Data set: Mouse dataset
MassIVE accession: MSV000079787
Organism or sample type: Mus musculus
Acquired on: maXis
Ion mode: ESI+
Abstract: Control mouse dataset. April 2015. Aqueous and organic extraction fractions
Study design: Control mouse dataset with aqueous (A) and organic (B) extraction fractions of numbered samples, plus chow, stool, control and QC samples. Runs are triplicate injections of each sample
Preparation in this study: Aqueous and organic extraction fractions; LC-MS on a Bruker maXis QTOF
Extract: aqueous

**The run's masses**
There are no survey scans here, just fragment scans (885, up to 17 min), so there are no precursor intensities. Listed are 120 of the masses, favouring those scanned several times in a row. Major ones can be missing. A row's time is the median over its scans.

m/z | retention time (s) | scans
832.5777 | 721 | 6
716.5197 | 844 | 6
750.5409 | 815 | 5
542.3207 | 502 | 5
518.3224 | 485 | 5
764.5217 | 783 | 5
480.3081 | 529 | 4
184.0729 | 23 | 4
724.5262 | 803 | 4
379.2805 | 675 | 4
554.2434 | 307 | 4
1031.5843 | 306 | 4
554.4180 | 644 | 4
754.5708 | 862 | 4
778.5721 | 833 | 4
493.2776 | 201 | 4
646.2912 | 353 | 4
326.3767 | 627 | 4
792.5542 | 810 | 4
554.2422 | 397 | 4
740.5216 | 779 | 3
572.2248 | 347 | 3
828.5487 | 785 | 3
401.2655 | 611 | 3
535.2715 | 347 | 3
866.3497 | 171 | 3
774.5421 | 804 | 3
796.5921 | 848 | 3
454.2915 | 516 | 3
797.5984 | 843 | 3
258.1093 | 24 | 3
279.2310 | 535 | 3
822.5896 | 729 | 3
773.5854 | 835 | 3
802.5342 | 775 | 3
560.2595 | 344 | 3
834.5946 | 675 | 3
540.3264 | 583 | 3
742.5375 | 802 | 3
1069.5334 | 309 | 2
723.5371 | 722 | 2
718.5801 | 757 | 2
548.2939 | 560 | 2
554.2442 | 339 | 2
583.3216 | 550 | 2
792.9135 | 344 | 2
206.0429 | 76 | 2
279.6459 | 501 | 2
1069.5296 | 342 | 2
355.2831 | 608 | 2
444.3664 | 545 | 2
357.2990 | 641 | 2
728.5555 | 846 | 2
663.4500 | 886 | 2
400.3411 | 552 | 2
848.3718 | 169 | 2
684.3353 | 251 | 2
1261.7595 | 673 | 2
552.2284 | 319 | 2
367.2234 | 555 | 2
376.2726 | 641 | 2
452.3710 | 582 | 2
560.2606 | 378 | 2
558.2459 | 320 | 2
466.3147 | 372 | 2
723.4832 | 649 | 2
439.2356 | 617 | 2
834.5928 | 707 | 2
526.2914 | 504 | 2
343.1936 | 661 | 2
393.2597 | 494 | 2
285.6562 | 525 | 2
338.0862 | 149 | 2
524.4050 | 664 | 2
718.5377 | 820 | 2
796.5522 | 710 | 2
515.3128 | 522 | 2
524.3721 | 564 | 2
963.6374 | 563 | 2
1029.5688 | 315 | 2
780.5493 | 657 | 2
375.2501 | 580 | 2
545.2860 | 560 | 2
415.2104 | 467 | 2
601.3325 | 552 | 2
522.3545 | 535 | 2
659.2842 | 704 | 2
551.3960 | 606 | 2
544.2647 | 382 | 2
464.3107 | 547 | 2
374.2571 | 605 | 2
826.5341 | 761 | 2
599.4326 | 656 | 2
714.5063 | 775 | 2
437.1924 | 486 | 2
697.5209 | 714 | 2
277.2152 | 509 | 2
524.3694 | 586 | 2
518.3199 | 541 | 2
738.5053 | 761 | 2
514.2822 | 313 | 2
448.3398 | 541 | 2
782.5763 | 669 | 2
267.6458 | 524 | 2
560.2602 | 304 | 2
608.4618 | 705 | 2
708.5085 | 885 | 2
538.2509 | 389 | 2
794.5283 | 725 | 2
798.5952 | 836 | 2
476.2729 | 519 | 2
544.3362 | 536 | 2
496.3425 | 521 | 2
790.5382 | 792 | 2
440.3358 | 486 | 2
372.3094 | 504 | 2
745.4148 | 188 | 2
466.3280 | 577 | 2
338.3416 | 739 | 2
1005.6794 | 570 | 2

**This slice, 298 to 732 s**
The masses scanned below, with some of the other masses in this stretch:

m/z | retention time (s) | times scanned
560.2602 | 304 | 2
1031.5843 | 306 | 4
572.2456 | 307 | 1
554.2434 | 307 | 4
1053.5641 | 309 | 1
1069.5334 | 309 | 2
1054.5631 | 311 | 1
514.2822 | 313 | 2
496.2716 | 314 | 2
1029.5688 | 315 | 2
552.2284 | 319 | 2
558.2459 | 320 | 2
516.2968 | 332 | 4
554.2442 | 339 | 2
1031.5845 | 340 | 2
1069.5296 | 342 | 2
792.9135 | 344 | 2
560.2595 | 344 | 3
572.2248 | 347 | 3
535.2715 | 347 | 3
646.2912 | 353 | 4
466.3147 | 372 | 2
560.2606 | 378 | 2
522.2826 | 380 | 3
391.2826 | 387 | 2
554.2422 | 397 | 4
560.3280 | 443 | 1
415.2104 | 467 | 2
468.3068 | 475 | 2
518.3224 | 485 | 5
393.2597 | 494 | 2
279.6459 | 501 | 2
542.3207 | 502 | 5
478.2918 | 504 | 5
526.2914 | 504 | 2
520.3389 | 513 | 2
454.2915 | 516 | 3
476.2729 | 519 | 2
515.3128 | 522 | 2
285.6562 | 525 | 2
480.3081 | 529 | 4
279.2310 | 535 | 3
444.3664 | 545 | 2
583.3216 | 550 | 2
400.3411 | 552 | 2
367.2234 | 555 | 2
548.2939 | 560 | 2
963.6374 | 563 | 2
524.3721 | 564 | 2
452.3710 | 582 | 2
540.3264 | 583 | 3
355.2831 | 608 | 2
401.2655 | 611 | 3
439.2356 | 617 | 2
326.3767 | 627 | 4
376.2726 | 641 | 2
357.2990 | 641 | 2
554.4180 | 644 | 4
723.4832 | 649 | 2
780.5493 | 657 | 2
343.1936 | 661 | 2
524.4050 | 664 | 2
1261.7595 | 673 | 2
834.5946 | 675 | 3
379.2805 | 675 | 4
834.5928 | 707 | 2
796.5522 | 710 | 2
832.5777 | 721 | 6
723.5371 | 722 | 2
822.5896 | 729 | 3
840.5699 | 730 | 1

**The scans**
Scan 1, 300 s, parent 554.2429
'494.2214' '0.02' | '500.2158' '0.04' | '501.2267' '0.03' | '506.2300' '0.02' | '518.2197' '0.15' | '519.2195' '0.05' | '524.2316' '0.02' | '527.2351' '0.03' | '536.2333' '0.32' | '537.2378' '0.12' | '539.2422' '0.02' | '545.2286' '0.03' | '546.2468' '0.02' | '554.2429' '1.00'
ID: Mass differences fit H2O to 536.2333, 2 H2O to 518.2197.

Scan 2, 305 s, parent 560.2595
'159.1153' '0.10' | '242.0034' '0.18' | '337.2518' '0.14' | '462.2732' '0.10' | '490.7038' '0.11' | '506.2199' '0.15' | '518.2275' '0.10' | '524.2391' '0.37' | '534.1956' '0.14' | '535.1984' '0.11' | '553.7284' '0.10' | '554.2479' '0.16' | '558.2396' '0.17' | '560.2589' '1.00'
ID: Mass differences fit 2 H2O to 524.2391. Formula candidates: C28H38N3O9+ 0.13.

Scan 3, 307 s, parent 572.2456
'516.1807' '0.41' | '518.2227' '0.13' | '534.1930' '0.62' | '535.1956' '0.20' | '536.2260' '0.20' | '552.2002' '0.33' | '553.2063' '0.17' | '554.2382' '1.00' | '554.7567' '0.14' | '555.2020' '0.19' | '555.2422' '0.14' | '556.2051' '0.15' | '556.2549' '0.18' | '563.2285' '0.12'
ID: Mass differences fit H2O to 554.2382, 2 H2O to 536.2260, C4H8 to 516.1807.

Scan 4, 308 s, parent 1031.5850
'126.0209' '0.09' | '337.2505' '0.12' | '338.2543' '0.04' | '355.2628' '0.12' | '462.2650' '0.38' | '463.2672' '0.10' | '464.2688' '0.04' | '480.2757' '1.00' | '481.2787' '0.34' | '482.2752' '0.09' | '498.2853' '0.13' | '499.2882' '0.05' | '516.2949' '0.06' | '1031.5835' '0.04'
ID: Ion formula C52H91N2O14S2+; adduct and structure open. Class: Steroids and steroid derivatives.
Peak formulas, by exact mass: 126.0209 = C2H8NO3S+; 1031.5835 = C52H91N2O14S2+ (precursor)

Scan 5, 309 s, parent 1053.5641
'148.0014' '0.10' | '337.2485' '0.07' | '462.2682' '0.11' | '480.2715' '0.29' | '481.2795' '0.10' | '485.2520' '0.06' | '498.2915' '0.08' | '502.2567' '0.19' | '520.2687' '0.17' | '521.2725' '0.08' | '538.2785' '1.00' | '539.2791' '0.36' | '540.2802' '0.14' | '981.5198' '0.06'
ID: Ion formula C52H90N2NaO14S2+; adduct and structure open. Much of the strong signal is not assigned to this ion.

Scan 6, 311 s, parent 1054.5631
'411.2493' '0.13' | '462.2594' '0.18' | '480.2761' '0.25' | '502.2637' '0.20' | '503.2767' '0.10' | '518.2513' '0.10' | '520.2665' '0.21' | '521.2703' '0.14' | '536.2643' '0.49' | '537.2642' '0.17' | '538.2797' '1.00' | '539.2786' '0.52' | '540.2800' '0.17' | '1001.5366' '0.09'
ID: Ion formula C52H90N2NaO14S2+; adduct and structure open. The selected precursor is its M+1 isotope peak.

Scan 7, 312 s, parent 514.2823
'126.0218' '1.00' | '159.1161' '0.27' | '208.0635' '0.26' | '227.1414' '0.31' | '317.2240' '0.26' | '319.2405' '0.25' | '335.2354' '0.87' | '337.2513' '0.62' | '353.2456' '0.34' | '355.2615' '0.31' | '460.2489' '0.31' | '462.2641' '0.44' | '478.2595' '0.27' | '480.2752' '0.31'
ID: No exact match. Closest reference: taurohyocholic acid, CC(CCC(=O)NCCS(=O)(=O)O)C1CCC2C3C(O)C(O)C4CC(O)CCC4(C)C3CCC12C ([M+H-H2O]+ 498.2884), shifted by +15.9949 (+O). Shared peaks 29, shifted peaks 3. That gives C26H44NO7S+. The formula is firmer than the structure.
Peak formulas, by exact mass: 126.0218 = C2H8NO3S+; 159.1161 = C12H15+; 208.0635 = C7H14NO4S+; 227.1414 = C16H19O+; 319.2405 = C24H31+; 335.2354 = C24H31O+; 337.2513 = C24H33O+; 353.2456 = C24H33O2+; 355.2615 = C24H35O2+; 478.2595 = C26H40NO5S+ (loss of 2 H2O)

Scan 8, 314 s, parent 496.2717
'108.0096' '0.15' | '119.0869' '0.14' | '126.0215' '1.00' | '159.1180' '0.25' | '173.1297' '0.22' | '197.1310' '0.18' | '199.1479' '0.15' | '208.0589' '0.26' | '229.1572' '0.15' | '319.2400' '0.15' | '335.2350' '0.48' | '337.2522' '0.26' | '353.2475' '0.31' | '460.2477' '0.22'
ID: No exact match. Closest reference: taurohyocholic acid, CC(CCC(=O)NCCS(=O)(=O)O)C1CCC2C3C(O)C(O)C4CC(O)CCC4(C)C3CCC12C ([M+H-H2O]+ 498.2884), shifted by -2.0157 (-H2). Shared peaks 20, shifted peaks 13. Ion formula C26H42NO6S+. The scaffold is a hypothesis.
Peak formulas, by exact mass: 126.0215 = C2H8NO3S+; 197.1310 = C15H17+; 199.1479 = C15H19+; 208.0589 = C10H10NO4+; 229.1572 = C16H21O+; 319.2400 = C24H31+; 335.2350 = C24H31O+; 460.2477 = C26H38NO4S+ (loss of 2 H2O)

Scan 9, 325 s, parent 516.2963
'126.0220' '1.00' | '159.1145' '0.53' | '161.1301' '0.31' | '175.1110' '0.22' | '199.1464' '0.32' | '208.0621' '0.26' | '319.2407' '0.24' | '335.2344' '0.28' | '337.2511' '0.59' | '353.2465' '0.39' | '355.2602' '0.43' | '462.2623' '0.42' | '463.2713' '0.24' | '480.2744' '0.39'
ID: Likely formula C26H45NO7S ([M+H]+, ion C26H46NO7S+). Class: Steroids and steroid derivatives.
Peak formulas, by exact mass: 126.0220 = C2H8NO3S+; 175.1110 = C12H15O+; 199.1464 = C15H19+; 208.0621 = C7H14NO4S+; 319.2407 = C24H31+; 335.2344 = C24H31O+; 337.2511 = C24H33O+; 355.2602 = C24H35O2+; 463.2713 = C23H43O7S+ (loss of C3H3N); 480.2744 = C26H42NO5S+ (loss of 2 H2O)

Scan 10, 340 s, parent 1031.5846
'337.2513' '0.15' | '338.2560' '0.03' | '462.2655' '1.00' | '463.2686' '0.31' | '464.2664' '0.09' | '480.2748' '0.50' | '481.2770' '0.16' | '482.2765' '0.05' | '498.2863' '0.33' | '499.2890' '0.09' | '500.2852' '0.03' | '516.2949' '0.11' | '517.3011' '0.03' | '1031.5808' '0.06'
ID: Ion formula C52H91N2O14S2+; adduct and structure open. Class: Steroids and steroid derivatives.

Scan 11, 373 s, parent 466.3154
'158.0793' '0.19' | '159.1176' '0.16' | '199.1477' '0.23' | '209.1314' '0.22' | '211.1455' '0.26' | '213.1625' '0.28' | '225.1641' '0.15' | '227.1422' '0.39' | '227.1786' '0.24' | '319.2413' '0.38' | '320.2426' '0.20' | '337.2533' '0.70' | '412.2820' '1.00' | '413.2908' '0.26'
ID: C26H43NO6, [M+H]+: glycocholic acid or an isomer (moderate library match). CC(CCC(=O)NCC(=O)O)C1CCC2C3C(O)CC4CC(O)CCC4(C)C3CC(O)C12C. Class: Steroids and steroid derivatives.
Peak formulas, by exact mass: 158.0793 = C7H12NO3+; 159.1176 = C12H15+; 199.1477 = C15H19+; 209.1314 = C16H17+; 211.1455 = C16H19+; 213.1625 = C16H21+; 225.1641 = C17H21+; 227.1422 = C16H19O+; 227.1786 = C17H23+; 319.2413 = C24H31+; 320.2426 = C16H34NO5+; 337.2533 = C24H33O+; 412.2820 = C26H38NO3+ (loss of 3 H2O)

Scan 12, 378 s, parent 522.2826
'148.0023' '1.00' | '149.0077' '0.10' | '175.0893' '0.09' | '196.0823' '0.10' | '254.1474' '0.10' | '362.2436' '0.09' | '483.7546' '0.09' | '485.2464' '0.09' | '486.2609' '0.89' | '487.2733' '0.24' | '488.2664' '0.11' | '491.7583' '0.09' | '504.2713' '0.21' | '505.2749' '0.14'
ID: Ion formula C26H45NNaO6S+; adduct and structure open. Class: Steroids and steroid derivatives.
Possible structures for C26H45NO6S [M+Na]+ (probability): 20% Taurodeoxycholic acid, CC(CCC(=O)NCCS(=O)(=O)O)C1CCC2C3CCC4CC(O)CCC4(C)C3CC(O)C12C; 4% Taurochenodeoxycholic acid, CC(CCC(=O)NCCS(=O)(=O)O)C1CCC2C3C(O)CC4CC(O)CCC4(C)C3CCC12C; 76% other
Peak formulas, by exact mass: 196.0823 = C6H14NO6+; 504.2713 = C26H43NNaO5S+ (loss of H2O)

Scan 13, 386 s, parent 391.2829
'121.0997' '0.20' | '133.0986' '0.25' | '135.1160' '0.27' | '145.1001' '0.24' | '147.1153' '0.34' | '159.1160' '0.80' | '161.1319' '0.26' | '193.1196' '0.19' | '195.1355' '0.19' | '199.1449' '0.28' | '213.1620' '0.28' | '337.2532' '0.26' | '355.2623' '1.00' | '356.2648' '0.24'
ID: Ion formula C24H39O4+; adduct and structure open. Class: Steroids and steroid derivatives.
Peak formulas, by exact mass: 121.0997 = C9H13+; 135.1160 = C10H15+; 145.1001 = C11H13+; 147.1153 = C11H15+; 159.1160 = C12H15+; 161.1319 = C12H17+; 195.1355 = C12H19O2+; 213.1620 = C16H21+; 337.2532 = C24H33O+ (loss of 3 H2O); 355.2623 = C24H35O2+ (loss of 2 H2O)

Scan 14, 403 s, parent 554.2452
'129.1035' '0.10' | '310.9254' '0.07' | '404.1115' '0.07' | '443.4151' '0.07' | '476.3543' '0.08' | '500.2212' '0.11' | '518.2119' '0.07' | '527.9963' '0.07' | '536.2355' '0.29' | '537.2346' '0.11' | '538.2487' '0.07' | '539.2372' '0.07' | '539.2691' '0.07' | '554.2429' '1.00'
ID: Formula C26H29F2N9O3 ([M+H]+), rings plus double bonds: 16. No structure assigned.
Peak formulas, by exact mass: 500.2212 = C24H28F2N7O3+ (loss of C2H2N2); 536.2355 = C26H28F2N9O2+ (loss of H2O); 554.2429 = C26H30F2N9O3+ (precursor)

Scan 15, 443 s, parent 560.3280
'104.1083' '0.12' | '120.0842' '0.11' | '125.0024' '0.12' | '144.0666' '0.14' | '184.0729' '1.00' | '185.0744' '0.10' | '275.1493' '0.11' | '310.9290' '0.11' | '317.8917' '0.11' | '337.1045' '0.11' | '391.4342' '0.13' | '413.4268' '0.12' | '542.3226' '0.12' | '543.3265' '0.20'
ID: Tentatively the lipid PC 20:3 (C28H50NO8P, [M+H]+). A better scan would help confirm this.
Peak formulas, by exact mass: 337.1045 = C13H22O8P+; 542.3226 = C28H49NO7P+ (loss of H2O)

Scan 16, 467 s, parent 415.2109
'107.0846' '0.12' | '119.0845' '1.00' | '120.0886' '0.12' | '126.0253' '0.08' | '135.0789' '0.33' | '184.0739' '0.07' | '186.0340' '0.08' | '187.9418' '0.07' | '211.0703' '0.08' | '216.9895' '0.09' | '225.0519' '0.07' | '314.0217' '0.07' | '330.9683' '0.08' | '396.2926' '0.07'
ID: Ion formula C24H31O6+; adduct and structure open.
Peak formulas, by exact mass: 107.0846 = C8H11+; 119.0845 = C9H11+; 135.0789 = C9H11O+; 225.0519 = C14H9O3+

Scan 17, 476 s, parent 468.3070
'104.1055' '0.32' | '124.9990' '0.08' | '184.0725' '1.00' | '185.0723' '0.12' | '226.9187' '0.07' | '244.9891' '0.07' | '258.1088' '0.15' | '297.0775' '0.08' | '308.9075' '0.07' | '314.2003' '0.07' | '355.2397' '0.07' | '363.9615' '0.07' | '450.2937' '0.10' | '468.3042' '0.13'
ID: [M+H]+ of LPC 14:0, C22H46NO7P (rule-based lipid annotation).
Peak formulas, by exact mass: 104.1055 = C5H14NO+; 124.9990 = C2H6O4P+; 258.1088 = C8H21NO6P+; 355.2397 = C20H36O3P+; 450.2937 = C22H45NO6P+ (loss of H2O); 468.3042 = C22H47NO7P+ (precursor)

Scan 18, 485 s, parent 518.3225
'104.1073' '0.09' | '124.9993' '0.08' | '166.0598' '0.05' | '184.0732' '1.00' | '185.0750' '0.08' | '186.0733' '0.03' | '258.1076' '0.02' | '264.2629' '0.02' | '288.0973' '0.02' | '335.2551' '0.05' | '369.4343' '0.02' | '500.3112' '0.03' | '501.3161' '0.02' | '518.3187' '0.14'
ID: LPC 18:3, C26H48NO7P, [M+H]+; lysophosphatidylcholine by its class-specific fragments.
Peak formulas, by exact mass: 104.1073 = C5H14NO+; 124.9993 = C2H6O4P+; 335.2551 = C21H35O3+; 518.3187 = C26H49NO7P+ (precursor)

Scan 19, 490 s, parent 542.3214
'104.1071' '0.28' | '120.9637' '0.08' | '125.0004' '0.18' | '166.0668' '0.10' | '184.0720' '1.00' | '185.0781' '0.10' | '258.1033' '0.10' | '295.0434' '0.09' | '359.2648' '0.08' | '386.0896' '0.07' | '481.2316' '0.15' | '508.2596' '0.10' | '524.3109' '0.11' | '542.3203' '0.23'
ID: Lipid: LPC 20:5 (C28H48NO7P, [M+H]+).
Peak formulas, by exact mass: 104.1071 = C5H14NO+; 125.0004 = C2H6O4P+; 524.3109 = C28H47NO6P+ (loss of H2O); 542.3203 = C28H49NO7P+ (precursor)

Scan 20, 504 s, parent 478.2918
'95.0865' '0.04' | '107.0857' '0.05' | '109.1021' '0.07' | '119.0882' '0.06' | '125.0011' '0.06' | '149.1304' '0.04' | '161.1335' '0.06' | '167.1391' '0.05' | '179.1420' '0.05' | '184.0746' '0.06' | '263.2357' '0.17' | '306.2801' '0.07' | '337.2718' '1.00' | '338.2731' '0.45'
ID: Ion formula C23H45NO7P+; adduct and structure open. Class: Glycerophospholipids.
Peak formulas, by exact mass: 95.0865 = C7H11+; 107.0857 = C8H11+; 109.1021 = C8H13+; 149.1304 = C11H17+; 161.1335 = C12H17+; 179.1420 = C12H19O+; 263.2357 = C18H31O+; 306.2801 = C20H36NO+; 337.2718 = C21H37O3+

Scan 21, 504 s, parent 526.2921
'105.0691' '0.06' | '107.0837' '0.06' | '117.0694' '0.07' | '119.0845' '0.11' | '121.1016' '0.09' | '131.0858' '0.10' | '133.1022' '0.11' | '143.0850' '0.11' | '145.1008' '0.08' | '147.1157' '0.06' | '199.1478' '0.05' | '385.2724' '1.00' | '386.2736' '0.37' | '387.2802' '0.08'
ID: lysophosphatidylethanolamine; LPE 22:6; C27H44NO7P; [M+H]+.
Peak formulas, by exact mass: 105.0691 = C8H9+; 107.0837 = C8H11+; 117.0694 = C9H9+; 119.0845 = C9H11+; 121.1016 = C9H13+; 131.0858 = C10H11+; 133.1022 = C10H13+; 143.0850 = C11H11+; 145.1008 = C11H13+; 147.1157 = C11H15+; 199.1478 = C15H19+; 385.2724 = C25H37O3+

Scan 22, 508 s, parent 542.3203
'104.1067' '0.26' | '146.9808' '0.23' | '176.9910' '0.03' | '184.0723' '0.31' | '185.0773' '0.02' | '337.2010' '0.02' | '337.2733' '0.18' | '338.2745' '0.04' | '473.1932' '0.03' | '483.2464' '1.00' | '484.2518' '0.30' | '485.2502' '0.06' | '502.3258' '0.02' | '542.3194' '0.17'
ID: Likely formula C26H50NO7P ([M+Na]+, ion C26H50NNaO7P+). Class: Glycerophospholipids.
Peak formulas, by exact mass: 104.1067 = C5H14NO+; 146.9808 = C2H5NaO4P+; 483.2464 = C23H41NaO7P+ (loss of C3H9N); 542.3194 = C26H50NNaO7P+ (precursor)

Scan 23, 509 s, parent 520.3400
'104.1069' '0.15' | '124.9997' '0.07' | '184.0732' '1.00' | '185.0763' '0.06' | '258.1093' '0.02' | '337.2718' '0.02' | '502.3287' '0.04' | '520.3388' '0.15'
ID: Level 3: LPC 18:2 | C26H50NO7P | [M+H]+.
Peak formulas, by exact mass: 104.1069 = C5H14NO+; 124.9997 = C2H6O4P+; 502.3287 = C26H49NO6P+ (loss of H2O); 520.3388 = C26H51NO7P+ (precursor)

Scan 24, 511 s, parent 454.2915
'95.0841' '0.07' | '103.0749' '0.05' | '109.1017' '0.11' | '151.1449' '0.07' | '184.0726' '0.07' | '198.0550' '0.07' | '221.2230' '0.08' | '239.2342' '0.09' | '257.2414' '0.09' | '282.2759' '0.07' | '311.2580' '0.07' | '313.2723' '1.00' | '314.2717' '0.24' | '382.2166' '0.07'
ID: Ion formula C21H45NO7P+; adduct and structure open. Class: Glycerophospholipids.
Peak formulas, by exact mass: 95.0841 = C7H11+; 103.0749 = C5H11O2+; 109.1017 = C8H13+; 239.2342 = C16H31O+; 282.2759 = C18H36NO+; 311.2580 = C19H35O3+; 313.2723 = C19H37O3+

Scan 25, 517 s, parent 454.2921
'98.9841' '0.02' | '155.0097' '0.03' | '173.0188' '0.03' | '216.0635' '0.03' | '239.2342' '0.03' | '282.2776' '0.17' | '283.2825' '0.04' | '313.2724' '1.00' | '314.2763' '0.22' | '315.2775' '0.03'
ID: [M+H]+ of LPE 16:0, C21H44NO7P (rule-based lipid annotation). Branching and the place of the chain on the backbone are not determined.
Peak formulas, by exact mass: 282.2776 = C18H36NO+; 313.2724 = C19H37O3+

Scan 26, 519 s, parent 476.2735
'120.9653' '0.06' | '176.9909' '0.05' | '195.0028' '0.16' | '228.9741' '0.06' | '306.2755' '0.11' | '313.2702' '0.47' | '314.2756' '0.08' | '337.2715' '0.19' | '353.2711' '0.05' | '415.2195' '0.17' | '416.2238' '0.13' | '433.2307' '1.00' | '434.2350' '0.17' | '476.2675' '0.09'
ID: Elutes with scan 25, and the two masses fit one molecule, C21H44NO7P, as [M+H]+ there and [M+Na]+ here. Level 3: C21H44NO7P | [M+Na]+ | LPE 16:0 or isomer. Compound class: lysophosphatidylethanolamine.
Peak formulas, by exact mass: 176.9909 = C3H7NaO5P+; 313.2702 = C19H37O3+; 415.2195 = C19H37NaO6P+ (loss of C2H7NO); 433.2307 = C19H39NaO7P+ (loss of C2H5N); 476.2675 = C21H44NNaO7P+ (precursor)

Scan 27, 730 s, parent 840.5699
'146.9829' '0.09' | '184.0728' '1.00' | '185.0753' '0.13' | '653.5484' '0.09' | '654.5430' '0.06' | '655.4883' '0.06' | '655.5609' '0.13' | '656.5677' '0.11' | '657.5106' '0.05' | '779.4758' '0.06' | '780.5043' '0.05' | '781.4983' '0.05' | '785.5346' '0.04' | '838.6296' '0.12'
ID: Tentatively the lipid PS 40:4 (C46H82NO10P, [M+H]+).
Peak formulas, by exact mass: 146.9829 = C4H4O4P+; 656.5677 = C39H79NO4P+; 781.4983 = C43H74O10P+ (loss of C3H9N); 785.5346 = C43H78O10P+ (loss of C3H5N)

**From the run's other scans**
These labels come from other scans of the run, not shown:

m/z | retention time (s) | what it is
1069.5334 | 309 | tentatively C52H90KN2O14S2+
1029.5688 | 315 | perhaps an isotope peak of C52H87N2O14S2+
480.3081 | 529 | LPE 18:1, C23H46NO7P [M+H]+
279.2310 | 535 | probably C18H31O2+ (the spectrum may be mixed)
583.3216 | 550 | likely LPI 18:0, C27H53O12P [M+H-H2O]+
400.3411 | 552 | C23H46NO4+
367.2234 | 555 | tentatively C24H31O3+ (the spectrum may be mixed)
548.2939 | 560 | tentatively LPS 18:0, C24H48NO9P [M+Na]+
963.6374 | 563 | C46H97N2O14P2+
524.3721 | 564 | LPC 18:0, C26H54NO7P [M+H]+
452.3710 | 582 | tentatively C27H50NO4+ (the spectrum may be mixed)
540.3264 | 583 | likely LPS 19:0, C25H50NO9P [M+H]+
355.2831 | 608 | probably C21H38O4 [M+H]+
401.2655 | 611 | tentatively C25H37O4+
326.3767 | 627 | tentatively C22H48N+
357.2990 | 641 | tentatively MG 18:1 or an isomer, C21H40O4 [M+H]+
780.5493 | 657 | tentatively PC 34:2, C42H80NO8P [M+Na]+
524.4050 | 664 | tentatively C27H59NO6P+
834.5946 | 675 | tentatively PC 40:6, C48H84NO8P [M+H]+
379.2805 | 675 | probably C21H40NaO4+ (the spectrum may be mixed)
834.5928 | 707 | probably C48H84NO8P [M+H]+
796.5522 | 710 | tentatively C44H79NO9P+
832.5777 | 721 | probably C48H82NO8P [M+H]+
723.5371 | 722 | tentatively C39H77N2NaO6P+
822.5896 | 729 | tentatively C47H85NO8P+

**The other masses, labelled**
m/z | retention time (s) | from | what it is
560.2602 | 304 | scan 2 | not assigned
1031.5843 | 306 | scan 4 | C52H91N2O14S2+
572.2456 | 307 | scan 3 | not assigned
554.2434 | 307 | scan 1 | not assigned
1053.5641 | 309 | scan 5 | probably C52H90N2NaO14S2+ (the spectrum may be mixed)
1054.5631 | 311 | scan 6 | perhaps an isotope peak of C52H90N2NaO14S2+
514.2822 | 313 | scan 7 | C26H44NO7S+
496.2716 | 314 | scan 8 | C26H42NO6S+
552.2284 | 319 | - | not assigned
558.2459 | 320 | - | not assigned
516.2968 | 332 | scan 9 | probably C26H45NO7S [M+H]+
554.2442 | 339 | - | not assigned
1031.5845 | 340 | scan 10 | C52H91N2O14S2+
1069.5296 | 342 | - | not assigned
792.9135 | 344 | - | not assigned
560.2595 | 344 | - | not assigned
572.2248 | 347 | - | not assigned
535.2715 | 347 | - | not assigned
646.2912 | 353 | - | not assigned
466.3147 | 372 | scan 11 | tentatively glycocholic acid or an isomer, C26H43NO6 [M+H]+
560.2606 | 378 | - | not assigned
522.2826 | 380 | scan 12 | C26H45NNaO6S+
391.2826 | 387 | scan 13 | C24H39O4+
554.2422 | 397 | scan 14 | probably C26H29F2N9O3 [M+H]+
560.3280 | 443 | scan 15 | tentatively PC 20:3, C28H50NO8P [M+H]+
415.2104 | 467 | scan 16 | C24H31O6+
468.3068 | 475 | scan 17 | LPC 14:0, C22H46NO7P [M+H]+
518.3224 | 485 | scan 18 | LPC 18:3, C26H48NO7P [M+H]+
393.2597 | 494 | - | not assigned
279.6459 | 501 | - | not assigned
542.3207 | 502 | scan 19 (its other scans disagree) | LPC 20:5, C28H48NO7P [M+H]+
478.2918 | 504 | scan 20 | C23H45NO7P+
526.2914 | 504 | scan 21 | LPE 22:6, C27H44NO7P [M+H]+
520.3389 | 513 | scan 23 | LPC 18:2, C26H50NO7P [M+H]+
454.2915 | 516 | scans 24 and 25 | LPE 16:0, C21H44NO7P [M+H]+
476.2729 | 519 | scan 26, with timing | probably [M+Na]+ of the molecule that gives 454.2915 (LPE 16:0)
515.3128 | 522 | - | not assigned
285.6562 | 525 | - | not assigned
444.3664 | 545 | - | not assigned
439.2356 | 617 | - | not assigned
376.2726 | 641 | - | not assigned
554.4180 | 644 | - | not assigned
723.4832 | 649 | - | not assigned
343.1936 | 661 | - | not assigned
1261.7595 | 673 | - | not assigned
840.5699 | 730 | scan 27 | tentatively PS 40:4, C46H82NO10P [M+H]+

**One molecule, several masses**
- At 516 s, 2 masses probably come from one molecule, LPE 16:0 (C21H44NO7P): 454.2915 [M+H]+ and 476.2729 [M+Na]+.